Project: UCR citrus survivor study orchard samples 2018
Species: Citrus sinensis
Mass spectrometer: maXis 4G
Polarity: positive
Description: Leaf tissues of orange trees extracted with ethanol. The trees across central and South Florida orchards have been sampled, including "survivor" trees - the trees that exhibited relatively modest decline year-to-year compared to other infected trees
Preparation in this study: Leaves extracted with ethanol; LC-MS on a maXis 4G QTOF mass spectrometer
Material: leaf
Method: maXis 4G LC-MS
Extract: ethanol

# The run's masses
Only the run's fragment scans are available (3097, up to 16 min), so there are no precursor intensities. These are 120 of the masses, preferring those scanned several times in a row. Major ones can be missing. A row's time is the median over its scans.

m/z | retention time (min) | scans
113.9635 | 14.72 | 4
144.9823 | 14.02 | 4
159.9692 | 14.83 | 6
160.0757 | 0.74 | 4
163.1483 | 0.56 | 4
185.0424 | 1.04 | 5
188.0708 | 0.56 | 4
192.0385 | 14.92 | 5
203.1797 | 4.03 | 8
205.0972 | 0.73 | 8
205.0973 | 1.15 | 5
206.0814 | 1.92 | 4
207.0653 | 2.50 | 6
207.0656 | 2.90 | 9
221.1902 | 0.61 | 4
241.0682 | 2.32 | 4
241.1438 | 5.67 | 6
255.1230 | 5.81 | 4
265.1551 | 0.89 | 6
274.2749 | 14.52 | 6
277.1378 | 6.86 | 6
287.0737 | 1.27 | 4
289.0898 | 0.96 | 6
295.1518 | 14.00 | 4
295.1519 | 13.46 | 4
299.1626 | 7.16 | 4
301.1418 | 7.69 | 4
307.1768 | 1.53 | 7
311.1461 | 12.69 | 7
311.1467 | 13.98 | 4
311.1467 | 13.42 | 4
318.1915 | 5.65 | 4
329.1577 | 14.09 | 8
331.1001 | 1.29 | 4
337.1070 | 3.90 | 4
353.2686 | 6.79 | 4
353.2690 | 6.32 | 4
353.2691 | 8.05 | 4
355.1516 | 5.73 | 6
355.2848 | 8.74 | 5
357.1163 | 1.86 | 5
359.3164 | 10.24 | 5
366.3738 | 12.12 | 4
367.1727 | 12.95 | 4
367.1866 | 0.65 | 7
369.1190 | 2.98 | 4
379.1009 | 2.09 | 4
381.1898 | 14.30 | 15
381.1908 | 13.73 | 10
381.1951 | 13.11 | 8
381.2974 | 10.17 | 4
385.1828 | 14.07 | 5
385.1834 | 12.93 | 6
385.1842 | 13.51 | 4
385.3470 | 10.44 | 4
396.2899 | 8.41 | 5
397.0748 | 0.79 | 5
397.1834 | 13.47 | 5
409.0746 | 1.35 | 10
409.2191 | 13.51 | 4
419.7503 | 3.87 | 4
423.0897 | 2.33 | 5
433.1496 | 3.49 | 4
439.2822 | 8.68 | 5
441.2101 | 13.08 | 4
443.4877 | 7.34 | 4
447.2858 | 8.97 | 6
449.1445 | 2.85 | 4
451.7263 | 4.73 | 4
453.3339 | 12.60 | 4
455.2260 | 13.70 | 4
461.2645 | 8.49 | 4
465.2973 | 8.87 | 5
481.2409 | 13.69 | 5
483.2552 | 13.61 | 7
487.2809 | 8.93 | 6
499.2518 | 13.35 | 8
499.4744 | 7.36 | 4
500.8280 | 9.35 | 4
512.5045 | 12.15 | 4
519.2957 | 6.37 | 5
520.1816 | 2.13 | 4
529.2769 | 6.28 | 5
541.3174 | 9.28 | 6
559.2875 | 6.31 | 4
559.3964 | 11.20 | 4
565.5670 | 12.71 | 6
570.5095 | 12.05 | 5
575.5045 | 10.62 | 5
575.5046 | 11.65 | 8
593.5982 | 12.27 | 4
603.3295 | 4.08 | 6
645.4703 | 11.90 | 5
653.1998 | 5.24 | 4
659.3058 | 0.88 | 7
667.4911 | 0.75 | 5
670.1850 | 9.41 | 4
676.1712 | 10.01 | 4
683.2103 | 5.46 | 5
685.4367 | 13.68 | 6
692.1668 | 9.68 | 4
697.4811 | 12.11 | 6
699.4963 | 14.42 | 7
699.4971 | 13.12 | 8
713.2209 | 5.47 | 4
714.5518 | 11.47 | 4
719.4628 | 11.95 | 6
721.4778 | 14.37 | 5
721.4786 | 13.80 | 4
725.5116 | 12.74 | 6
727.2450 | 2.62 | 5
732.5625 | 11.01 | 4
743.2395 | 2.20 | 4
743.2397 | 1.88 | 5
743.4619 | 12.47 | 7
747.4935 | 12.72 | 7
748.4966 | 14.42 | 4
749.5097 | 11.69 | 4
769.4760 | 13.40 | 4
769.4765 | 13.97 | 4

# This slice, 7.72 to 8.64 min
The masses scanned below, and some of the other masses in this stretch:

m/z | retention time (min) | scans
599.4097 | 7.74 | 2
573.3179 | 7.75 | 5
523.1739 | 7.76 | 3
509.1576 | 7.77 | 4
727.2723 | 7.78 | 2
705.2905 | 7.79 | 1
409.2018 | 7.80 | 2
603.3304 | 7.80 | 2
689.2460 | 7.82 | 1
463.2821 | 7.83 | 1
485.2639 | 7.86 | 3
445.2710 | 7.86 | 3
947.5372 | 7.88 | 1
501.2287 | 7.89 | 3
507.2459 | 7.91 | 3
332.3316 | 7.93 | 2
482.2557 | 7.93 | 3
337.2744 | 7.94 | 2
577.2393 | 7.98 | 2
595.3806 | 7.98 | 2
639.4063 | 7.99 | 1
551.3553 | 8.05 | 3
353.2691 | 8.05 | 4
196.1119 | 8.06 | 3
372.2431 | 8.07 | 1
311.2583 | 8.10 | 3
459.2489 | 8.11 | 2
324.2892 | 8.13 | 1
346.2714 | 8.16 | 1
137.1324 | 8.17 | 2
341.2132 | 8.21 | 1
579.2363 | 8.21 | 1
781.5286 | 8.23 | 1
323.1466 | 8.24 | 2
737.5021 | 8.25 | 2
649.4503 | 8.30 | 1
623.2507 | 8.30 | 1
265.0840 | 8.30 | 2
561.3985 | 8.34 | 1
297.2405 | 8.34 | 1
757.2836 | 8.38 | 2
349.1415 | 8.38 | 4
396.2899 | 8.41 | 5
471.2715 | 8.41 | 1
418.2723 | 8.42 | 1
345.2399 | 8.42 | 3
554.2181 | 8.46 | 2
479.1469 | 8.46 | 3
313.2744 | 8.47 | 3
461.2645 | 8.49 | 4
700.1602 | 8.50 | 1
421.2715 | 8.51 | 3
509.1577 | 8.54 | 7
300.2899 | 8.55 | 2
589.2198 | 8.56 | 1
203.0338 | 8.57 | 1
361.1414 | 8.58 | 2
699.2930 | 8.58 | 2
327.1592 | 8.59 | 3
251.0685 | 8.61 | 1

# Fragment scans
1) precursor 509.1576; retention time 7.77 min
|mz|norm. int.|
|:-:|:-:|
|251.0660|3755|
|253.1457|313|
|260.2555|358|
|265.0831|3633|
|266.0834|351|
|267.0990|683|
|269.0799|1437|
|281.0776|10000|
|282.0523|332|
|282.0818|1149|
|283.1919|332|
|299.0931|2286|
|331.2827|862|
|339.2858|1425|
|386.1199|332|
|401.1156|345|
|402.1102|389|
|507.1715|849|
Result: Likely metal adduct ion. Estimated probability 0.57.

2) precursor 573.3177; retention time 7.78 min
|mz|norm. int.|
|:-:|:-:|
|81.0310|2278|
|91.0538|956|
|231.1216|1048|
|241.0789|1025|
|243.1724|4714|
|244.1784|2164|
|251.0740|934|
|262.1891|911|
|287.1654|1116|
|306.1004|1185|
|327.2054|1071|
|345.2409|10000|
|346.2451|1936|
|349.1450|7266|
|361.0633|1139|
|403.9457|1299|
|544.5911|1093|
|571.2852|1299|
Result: Small ions: 91.0538 C7H7+.

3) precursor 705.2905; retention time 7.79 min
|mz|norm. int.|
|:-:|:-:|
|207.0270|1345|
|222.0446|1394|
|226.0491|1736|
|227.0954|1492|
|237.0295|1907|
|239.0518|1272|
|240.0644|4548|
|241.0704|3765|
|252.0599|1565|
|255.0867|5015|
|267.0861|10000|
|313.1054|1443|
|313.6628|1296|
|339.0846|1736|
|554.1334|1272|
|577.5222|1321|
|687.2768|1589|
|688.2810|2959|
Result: No confident match or formula.

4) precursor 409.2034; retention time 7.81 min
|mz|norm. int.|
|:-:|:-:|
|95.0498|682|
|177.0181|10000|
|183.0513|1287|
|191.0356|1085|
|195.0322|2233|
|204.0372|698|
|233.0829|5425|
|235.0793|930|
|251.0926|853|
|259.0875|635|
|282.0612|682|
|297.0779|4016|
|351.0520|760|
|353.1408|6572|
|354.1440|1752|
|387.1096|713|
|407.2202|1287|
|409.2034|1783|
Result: Tentative composition C25H29O5+. This scan alone may not settle the call.

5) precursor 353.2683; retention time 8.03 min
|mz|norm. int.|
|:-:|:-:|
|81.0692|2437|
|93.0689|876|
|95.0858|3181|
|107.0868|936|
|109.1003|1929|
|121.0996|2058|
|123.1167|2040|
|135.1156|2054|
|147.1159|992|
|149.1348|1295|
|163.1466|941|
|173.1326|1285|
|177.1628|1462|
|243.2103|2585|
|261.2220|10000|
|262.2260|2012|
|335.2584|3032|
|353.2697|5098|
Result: Ion C21H37O4+, likely [M+H]+ of C21H36O4; structure open. Estimated probability 1.00. Class: Fatty Acyls.
Fragment ions:
- 81.0692: C6H9+
- 93.0689: C7H9+
- 95.0858: C7H11+
- 109.1003: C8H13+
- 123.1167: C9H15+
- 147.1159: C11H15+
- 173.1326: C13H17+
- 177.1628: C13H21+
- 243.2103: C18H27+
- 261.2220: C18H29O+ loss of C3H8O3
- 335.2584: C21H35O3+ loss of H2O
- 353.2697: C21H37O4+ (precursor)

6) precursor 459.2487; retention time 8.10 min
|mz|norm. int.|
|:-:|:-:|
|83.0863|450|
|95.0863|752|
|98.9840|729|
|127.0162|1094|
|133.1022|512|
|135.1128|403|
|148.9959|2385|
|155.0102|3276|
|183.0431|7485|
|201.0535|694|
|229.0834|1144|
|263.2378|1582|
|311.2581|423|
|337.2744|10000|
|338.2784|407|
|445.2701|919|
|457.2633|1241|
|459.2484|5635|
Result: Composition C21H41NaO7P+; not identified further. This scan alone may not settle the call.

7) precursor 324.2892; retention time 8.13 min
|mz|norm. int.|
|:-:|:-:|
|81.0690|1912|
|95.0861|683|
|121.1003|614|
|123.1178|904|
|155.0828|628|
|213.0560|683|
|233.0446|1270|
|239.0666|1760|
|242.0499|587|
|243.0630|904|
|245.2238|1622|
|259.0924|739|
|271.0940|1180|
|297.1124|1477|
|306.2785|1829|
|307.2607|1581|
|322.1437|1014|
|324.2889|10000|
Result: Composition C20H38NO2+; not identified further.

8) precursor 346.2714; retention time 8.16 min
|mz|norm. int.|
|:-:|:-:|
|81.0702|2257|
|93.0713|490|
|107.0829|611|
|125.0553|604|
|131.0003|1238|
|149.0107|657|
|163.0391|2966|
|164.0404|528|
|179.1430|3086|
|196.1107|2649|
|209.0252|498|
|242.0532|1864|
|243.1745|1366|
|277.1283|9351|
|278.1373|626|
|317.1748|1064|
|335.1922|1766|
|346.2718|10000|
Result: Composition C20H37NNaO2+; not identified further. This ion alone may not settle the call. Much of the strong signal is not assigned to this ion.

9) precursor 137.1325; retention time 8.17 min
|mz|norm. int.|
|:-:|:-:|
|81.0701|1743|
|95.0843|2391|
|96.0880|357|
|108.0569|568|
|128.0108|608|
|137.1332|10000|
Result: Composition C10H17+; not identified further.

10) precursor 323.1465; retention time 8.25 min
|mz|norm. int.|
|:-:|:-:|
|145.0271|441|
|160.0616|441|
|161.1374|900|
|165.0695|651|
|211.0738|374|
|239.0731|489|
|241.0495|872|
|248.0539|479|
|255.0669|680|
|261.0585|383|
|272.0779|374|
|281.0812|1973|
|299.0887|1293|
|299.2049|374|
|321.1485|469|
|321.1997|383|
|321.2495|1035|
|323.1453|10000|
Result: Small ions: 160.0616 C7H6N5+.

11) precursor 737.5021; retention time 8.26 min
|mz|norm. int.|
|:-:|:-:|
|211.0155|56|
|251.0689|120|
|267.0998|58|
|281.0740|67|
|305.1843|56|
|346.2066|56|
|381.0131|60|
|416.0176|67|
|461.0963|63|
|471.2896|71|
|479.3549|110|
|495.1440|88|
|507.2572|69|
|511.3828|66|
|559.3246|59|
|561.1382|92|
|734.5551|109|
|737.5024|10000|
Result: Tentative composition C36H74NaO13+. This ion alone may not settle the call.

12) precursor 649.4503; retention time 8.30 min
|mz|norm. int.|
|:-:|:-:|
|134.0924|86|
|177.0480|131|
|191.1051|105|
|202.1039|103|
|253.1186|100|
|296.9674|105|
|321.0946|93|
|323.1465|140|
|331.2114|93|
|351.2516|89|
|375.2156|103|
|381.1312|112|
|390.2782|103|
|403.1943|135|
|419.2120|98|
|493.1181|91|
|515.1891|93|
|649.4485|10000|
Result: Tentative composition C32H66NaO11+. This ion alone may not settle the call.

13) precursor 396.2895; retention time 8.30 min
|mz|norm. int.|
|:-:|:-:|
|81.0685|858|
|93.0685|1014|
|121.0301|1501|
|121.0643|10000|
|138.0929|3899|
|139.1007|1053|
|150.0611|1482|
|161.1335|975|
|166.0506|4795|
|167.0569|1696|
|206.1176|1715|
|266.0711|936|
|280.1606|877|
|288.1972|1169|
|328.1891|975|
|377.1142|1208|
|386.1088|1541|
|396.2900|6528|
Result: Tentative composition C26H38NO2+.

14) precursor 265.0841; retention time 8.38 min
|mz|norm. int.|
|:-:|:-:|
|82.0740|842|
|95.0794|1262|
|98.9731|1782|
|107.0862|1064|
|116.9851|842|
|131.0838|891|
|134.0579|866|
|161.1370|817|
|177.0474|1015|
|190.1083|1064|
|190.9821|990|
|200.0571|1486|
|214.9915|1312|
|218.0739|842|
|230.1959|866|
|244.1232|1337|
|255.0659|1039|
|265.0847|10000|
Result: Composition C15H14NaO3+; not identified further. This ion alone may not settle the call.

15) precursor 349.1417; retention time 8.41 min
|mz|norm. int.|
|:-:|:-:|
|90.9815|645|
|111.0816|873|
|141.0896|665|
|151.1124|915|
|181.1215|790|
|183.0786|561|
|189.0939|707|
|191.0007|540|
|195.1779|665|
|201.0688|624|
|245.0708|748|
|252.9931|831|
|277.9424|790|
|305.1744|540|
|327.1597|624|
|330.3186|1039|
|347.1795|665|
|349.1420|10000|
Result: Tentative composition C20H22NaO4+. This scan alone may not settle the call.

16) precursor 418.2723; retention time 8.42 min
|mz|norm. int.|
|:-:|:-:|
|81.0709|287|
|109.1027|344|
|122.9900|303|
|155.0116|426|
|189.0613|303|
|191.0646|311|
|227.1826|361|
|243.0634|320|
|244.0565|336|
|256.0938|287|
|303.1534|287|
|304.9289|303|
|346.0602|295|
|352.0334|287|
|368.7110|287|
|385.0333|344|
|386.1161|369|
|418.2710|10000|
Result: Composition C26H37NNaO2+; not identified further. This ion alone may not settle the call.

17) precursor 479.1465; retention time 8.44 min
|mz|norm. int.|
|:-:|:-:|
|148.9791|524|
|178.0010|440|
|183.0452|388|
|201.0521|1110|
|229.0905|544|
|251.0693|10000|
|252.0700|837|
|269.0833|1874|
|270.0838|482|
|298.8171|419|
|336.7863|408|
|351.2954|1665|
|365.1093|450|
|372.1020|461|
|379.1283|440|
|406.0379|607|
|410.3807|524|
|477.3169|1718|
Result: Tentative composition C28H24NaO6+. This scan alone may not settle the call. Estimated probability 0.78.
Fragment ions:
- 201.0521: C10H10NaO3+
- 251.0693: C16H11O3+

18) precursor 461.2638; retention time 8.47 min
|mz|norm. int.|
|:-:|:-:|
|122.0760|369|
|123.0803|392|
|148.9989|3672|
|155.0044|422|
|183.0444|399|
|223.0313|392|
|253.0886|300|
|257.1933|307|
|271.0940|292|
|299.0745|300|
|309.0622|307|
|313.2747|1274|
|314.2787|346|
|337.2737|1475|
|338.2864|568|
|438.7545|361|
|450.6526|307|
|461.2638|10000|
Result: Tentative composition C21H43NaO7P+. Estimated probability 0.58.
Fragment ions:
- 123.0803: C8H11O+
- 271.0940: C9H20O7P+
- 313.2747: C19H37O3+
- 461.2638: C21H43NaO7P+ (precursor)
Candidates for C21H43O7P [M+Na]+, with the chance of each:
- CCCCCCCCCCCCCCCC(=O)OCC(O)COP(=O)(O)OCC, p=0.31
- CCCCCCCCCCCCCCCC(=O)OCC(O)COP(=O)(OC)OC, p=0.03
- none of these, p=0.66

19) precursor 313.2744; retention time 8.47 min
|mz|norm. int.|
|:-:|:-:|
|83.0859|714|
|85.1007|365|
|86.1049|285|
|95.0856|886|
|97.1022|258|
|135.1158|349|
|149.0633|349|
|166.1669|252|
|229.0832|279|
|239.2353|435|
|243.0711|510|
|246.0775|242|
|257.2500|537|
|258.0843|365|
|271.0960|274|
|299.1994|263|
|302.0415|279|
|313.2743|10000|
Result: Tentative composition C19H37O3+.

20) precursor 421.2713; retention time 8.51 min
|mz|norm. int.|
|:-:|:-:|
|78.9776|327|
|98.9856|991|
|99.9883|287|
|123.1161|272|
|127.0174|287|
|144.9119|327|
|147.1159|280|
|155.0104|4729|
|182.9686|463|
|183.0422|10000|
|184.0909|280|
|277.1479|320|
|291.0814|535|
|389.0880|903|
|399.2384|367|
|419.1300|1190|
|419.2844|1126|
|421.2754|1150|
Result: Tentative composition C21H42O6P+. This scan alone may not settle the call. Estimated probability 0.79.
Fragment ions:
- 155.0104: C3H8O5P+
- 183.0422: C5H12O5P+
- 421.2754: C21H42O6P+ (precursor)
Candidates for C21H41O6P [M+H]+, with the chance of each:
- CCCCCCCCCCCCCCCC(=O)OC=CCOP(=O)(O)OCC, p=0.15
- CCCCCCCC=CCCCCCCCCC1OCC(COP(=O)(O)O)O1, p=0.09
- CPA(18:0/0:0), CCCCCCCCCCCCCCCCCC(=O)OCC1COP(=O)(O)O1, p=0.08
- CCCCCCCCC=CCCCCCCCC1OCC(COP(=O)(O)O)O1, p=0.05
- none of these, p=0.63

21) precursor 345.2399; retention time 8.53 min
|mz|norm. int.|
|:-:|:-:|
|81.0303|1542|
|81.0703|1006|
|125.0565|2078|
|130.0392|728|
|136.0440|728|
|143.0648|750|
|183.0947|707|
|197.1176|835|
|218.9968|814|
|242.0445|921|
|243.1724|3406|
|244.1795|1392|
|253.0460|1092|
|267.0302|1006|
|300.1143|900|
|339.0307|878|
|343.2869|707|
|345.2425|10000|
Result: Small ions: 130.0392 C7H4N3+, 81.0703 C6H9+.

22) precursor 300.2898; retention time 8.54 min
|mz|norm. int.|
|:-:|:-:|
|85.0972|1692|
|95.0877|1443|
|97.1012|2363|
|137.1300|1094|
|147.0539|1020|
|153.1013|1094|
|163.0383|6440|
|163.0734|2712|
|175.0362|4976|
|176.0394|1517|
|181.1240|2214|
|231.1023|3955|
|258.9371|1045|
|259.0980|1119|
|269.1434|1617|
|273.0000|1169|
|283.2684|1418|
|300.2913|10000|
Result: Composition C18H38NO2+; not identified further. Much of the strong signal is not assigned to this ion.

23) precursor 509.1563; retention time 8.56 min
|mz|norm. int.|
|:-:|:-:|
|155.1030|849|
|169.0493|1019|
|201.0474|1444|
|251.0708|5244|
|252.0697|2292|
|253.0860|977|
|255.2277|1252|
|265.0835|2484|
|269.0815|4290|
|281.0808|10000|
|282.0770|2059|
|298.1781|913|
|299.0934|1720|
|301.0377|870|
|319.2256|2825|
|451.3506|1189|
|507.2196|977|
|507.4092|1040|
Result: Tentative composition C26H30KO8+. This scan alone may not settle the call. Estimated probability 0.75.
Fragment ions:
- 169.0493: C8H9O4+
- 251.0708: C16H11O3+
- 253.0860: C16H13O3+
- 265.0835: C12H18KO4+
- 269.0815: C16H13O4+
- 281.0808: C17H13O4+

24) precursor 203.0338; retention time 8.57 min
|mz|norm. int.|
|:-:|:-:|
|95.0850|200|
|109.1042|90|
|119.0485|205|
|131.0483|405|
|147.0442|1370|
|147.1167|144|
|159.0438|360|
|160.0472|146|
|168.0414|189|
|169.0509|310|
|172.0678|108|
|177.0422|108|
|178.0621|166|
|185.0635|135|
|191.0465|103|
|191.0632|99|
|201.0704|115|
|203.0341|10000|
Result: Ion C11H7O4+, likely [M+H]+ of C11H6O4; structure open. Estimated probability 0.71. Class: Coumarins and derivatives.
Fragment ions:
- 119.0485: C8H7O+ loss of C3O3
- 131.0483: C9H7O+ loss of C2O3
- 147.0442: C9H7O2+ loss of C2O2
- 159.0438: C10H7O2+ loss of CO2
- 203.0341: C11H7O4+ (precursor)
Candidates for C11H6O4 [M+H]+, with the chance of each:
- Xanthotoxol, O=c1ccc2cc3ccoc3c(O)c2o1, p=0.25
- Bergaptol, O=c1ccc2c(O)c3ccoc3cc2o1, p=0.16
- Heratomol, O=c1ccc2cc(O)c3occc3c2o1, p=0.04
- Isobergaptol, O=c1ccc2c(O)cc3occc3c2o1, p=0.04
- none of these, p=0.51

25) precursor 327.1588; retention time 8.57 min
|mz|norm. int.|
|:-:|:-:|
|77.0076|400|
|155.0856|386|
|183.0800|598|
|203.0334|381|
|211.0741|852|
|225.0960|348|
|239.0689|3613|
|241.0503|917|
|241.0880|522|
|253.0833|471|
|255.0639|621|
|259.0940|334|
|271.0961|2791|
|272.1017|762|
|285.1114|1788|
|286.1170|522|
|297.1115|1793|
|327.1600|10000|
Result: Ion C20H23O4+, likely [M+H]+ of C20H22O4; structure open. This scan alone may not settle the call. Estimated probability 0.80.
Fragment ions:
- 155.0856: C12H11+
- 183.0800: C13H11O+
- 203.0334: C11H7O4+
- 241.0503: C14H9O4+ loss of C6H14
- 271.0961: C16H15O4+ loss of C4H8
- 285.1114: C17H17O4+ loss of C3H6
- 297.1115: C18H17O4+ loss of C2H6
- 327.1600: C20H23O4+ (precursor)
Candidates for C20H22O4 [M+H]+, with the chance of each:
- Dentatin, C=CC(C)(C)c1c2c(c(OC)c3ccc(=O)oc13)C=CC(C)(C)O2, p=0.29
- C=CCc1cc(OC)c(O)c(-c2cc(CC=C)c(O)c(OC)c2)c1, p=0.13
- CC=CCc1c(C=Cc2ccc(O)c(OC)c2)cc(O)cc1OC, p=0.06
- none of these, p=0.52

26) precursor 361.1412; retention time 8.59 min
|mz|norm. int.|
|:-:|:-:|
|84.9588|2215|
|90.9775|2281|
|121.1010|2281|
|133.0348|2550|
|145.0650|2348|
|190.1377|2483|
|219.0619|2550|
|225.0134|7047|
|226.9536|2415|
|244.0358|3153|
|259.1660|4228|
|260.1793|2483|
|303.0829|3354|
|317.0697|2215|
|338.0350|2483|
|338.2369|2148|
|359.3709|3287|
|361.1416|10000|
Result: Composition C21H22NaO4+; not identified further. This scan alone may not settle the call.

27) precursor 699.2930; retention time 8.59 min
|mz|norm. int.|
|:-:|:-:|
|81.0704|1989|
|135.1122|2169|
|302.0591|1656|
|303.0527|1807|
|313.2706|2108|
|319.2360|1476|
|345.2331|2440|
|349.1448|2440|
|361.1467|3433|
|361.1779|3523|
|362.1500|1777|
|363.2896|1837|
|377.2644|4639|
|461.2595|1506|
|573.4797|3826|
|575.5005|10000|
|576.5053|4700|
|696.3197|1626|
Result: Composition C42H44NaO8+; not identified further. This scan alone may not settle the call. Much of the strong signal is not assigned to this ion.

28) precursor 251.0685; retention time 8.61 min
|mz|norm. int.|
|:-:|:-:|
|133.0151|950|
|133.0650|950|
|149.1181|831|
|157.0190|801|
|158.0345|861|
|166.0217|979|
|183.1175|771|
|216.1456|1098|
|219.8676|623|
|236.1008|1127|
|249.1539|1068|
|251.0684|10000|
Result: Tentative composition C14H12NaO3+. This scan alone may not settle the call.

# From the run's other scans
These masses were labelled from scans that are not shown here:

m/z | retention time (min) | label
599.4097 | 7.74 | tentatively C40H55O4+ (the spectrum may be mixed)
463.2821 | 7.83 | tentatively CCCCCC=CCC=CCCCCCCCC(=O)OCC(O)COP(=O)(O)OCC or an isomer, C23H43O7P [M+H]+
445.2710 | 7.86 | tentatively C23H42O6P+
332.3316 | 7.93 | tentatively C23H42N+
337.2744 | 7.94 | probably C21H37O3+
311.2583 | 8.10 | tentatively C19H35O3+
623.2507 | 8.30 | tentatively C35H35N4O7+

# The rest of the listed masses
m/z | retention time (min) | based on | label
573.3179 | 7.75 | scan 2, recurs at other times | unknown (perhaps background, or a peak's tail)
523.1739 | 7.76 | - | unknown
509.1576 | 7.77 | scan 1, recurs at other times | probably a metal adduct ion (perhaps background, or a peak's tail)
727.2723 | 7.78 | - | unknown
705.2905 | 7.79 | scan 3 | unknown
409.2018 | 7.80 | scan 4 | tentatively C25H29O5+
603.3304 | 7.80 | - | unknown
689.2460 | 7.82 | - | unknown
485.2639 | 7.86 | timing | probably [M+Na]+ of the molecule that gives 463.2821 (tentatively CCCCCC=CCC=CCCCCCCCC(=O)OCC(O)COP(=O)(O)OCC or an isomer)
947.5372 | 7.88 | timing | probably [2M+Na]+ of the molecule that gives 463.2821 (tentatively CCCCCC=CCC=CCCCCCCCC(=O)OCC(O)COP(=O)(O)OCC or an isomer)
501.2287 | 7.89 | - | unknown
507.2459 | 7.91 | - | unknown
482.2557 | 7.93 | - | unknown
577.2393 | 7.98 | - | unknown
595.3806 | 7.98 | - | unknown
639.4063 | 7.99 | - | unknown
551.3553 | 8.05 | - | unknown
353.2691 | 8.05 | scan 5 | probably C21H36O4 [M+H]+
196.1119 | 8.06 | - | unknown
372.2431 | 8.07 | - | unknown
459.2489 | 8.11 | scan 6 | probably C21H41NaO7P+
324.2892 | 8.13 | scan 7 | probably C20H38NO2+
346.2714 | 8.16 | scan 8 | probably C20H37NNaO2+ (the spectrum may be mixed)
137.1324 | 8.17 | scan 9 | probably C10H17+
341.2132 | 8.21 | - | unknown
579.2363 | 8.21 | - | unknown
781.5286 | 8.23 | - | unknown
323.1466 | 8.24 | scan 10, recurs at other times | unknown (perhaps background, or a peak's tail)
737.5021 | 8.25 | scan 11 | tentatively C36H74NaO13+
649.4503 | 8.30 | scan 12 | tentatively C32H66NaO11+
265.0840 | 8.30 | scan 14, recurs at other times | probably C15H14NaO3+ (perhaps background, or a peak's tail)
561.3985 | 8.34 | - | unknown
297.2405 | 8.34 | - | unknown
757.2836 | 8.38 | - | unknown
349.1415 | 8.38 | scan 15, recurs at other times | tentatively C20H22NaO4+ (perhaps background, or a peak's tail)
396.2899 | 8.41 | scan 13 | tentatively C26H38NO2+
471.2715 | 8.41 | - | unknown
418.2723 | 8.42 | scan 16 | probably C26H37NNaO2+
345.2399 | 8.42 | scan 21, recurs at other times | unknown (perhaps background, or a peak's tail)
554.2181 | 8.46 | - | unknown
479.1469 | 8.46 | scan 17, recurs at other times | tentatively C28H24NaO6+ (perhaps background, or a peak's tail)
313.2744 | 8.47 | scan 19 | tentatively C19H37O3+
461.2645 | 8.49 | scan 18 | tentatively C21H43NaO7P+
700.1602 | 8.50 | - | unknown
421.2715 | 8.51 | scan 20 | tentatively C21H42O6P+
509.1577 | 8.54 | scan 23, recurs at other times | tentatively C26H30KO8+ (perhaps background, or a peak's tail)
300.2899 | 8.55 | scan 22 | probably C18H38NO2+ (the spectrum may be mixed)
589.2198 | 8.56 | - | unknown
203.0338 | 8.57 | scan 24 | probably C11H6O4 [M+H]+
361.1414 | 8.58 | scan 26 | probably C21H22NaO4+
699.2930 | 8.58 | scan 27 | probably C42H44NaO8+ (the spectrum may be mixed)
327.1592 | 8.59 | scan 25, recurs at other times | probably C20H22O4 [M+H]+ (perhaps background, or a peak's tail)
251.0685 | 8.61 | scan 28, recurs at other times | tentatively C14H12NaO3+ (perhaps background, or a peak's tail)

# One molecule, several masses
- At 7.83 min, 3 masses probably come from one molecule, tentatively CCCCCC=CCC=CCCCCCCCC(=O)OCC(O)COP(=O)(O)OCC or an isomer (C23H43O7P): 463.2821 [M+H]+, 485.2639 [M+Na]+ and 947.5372 [2M+Na]+.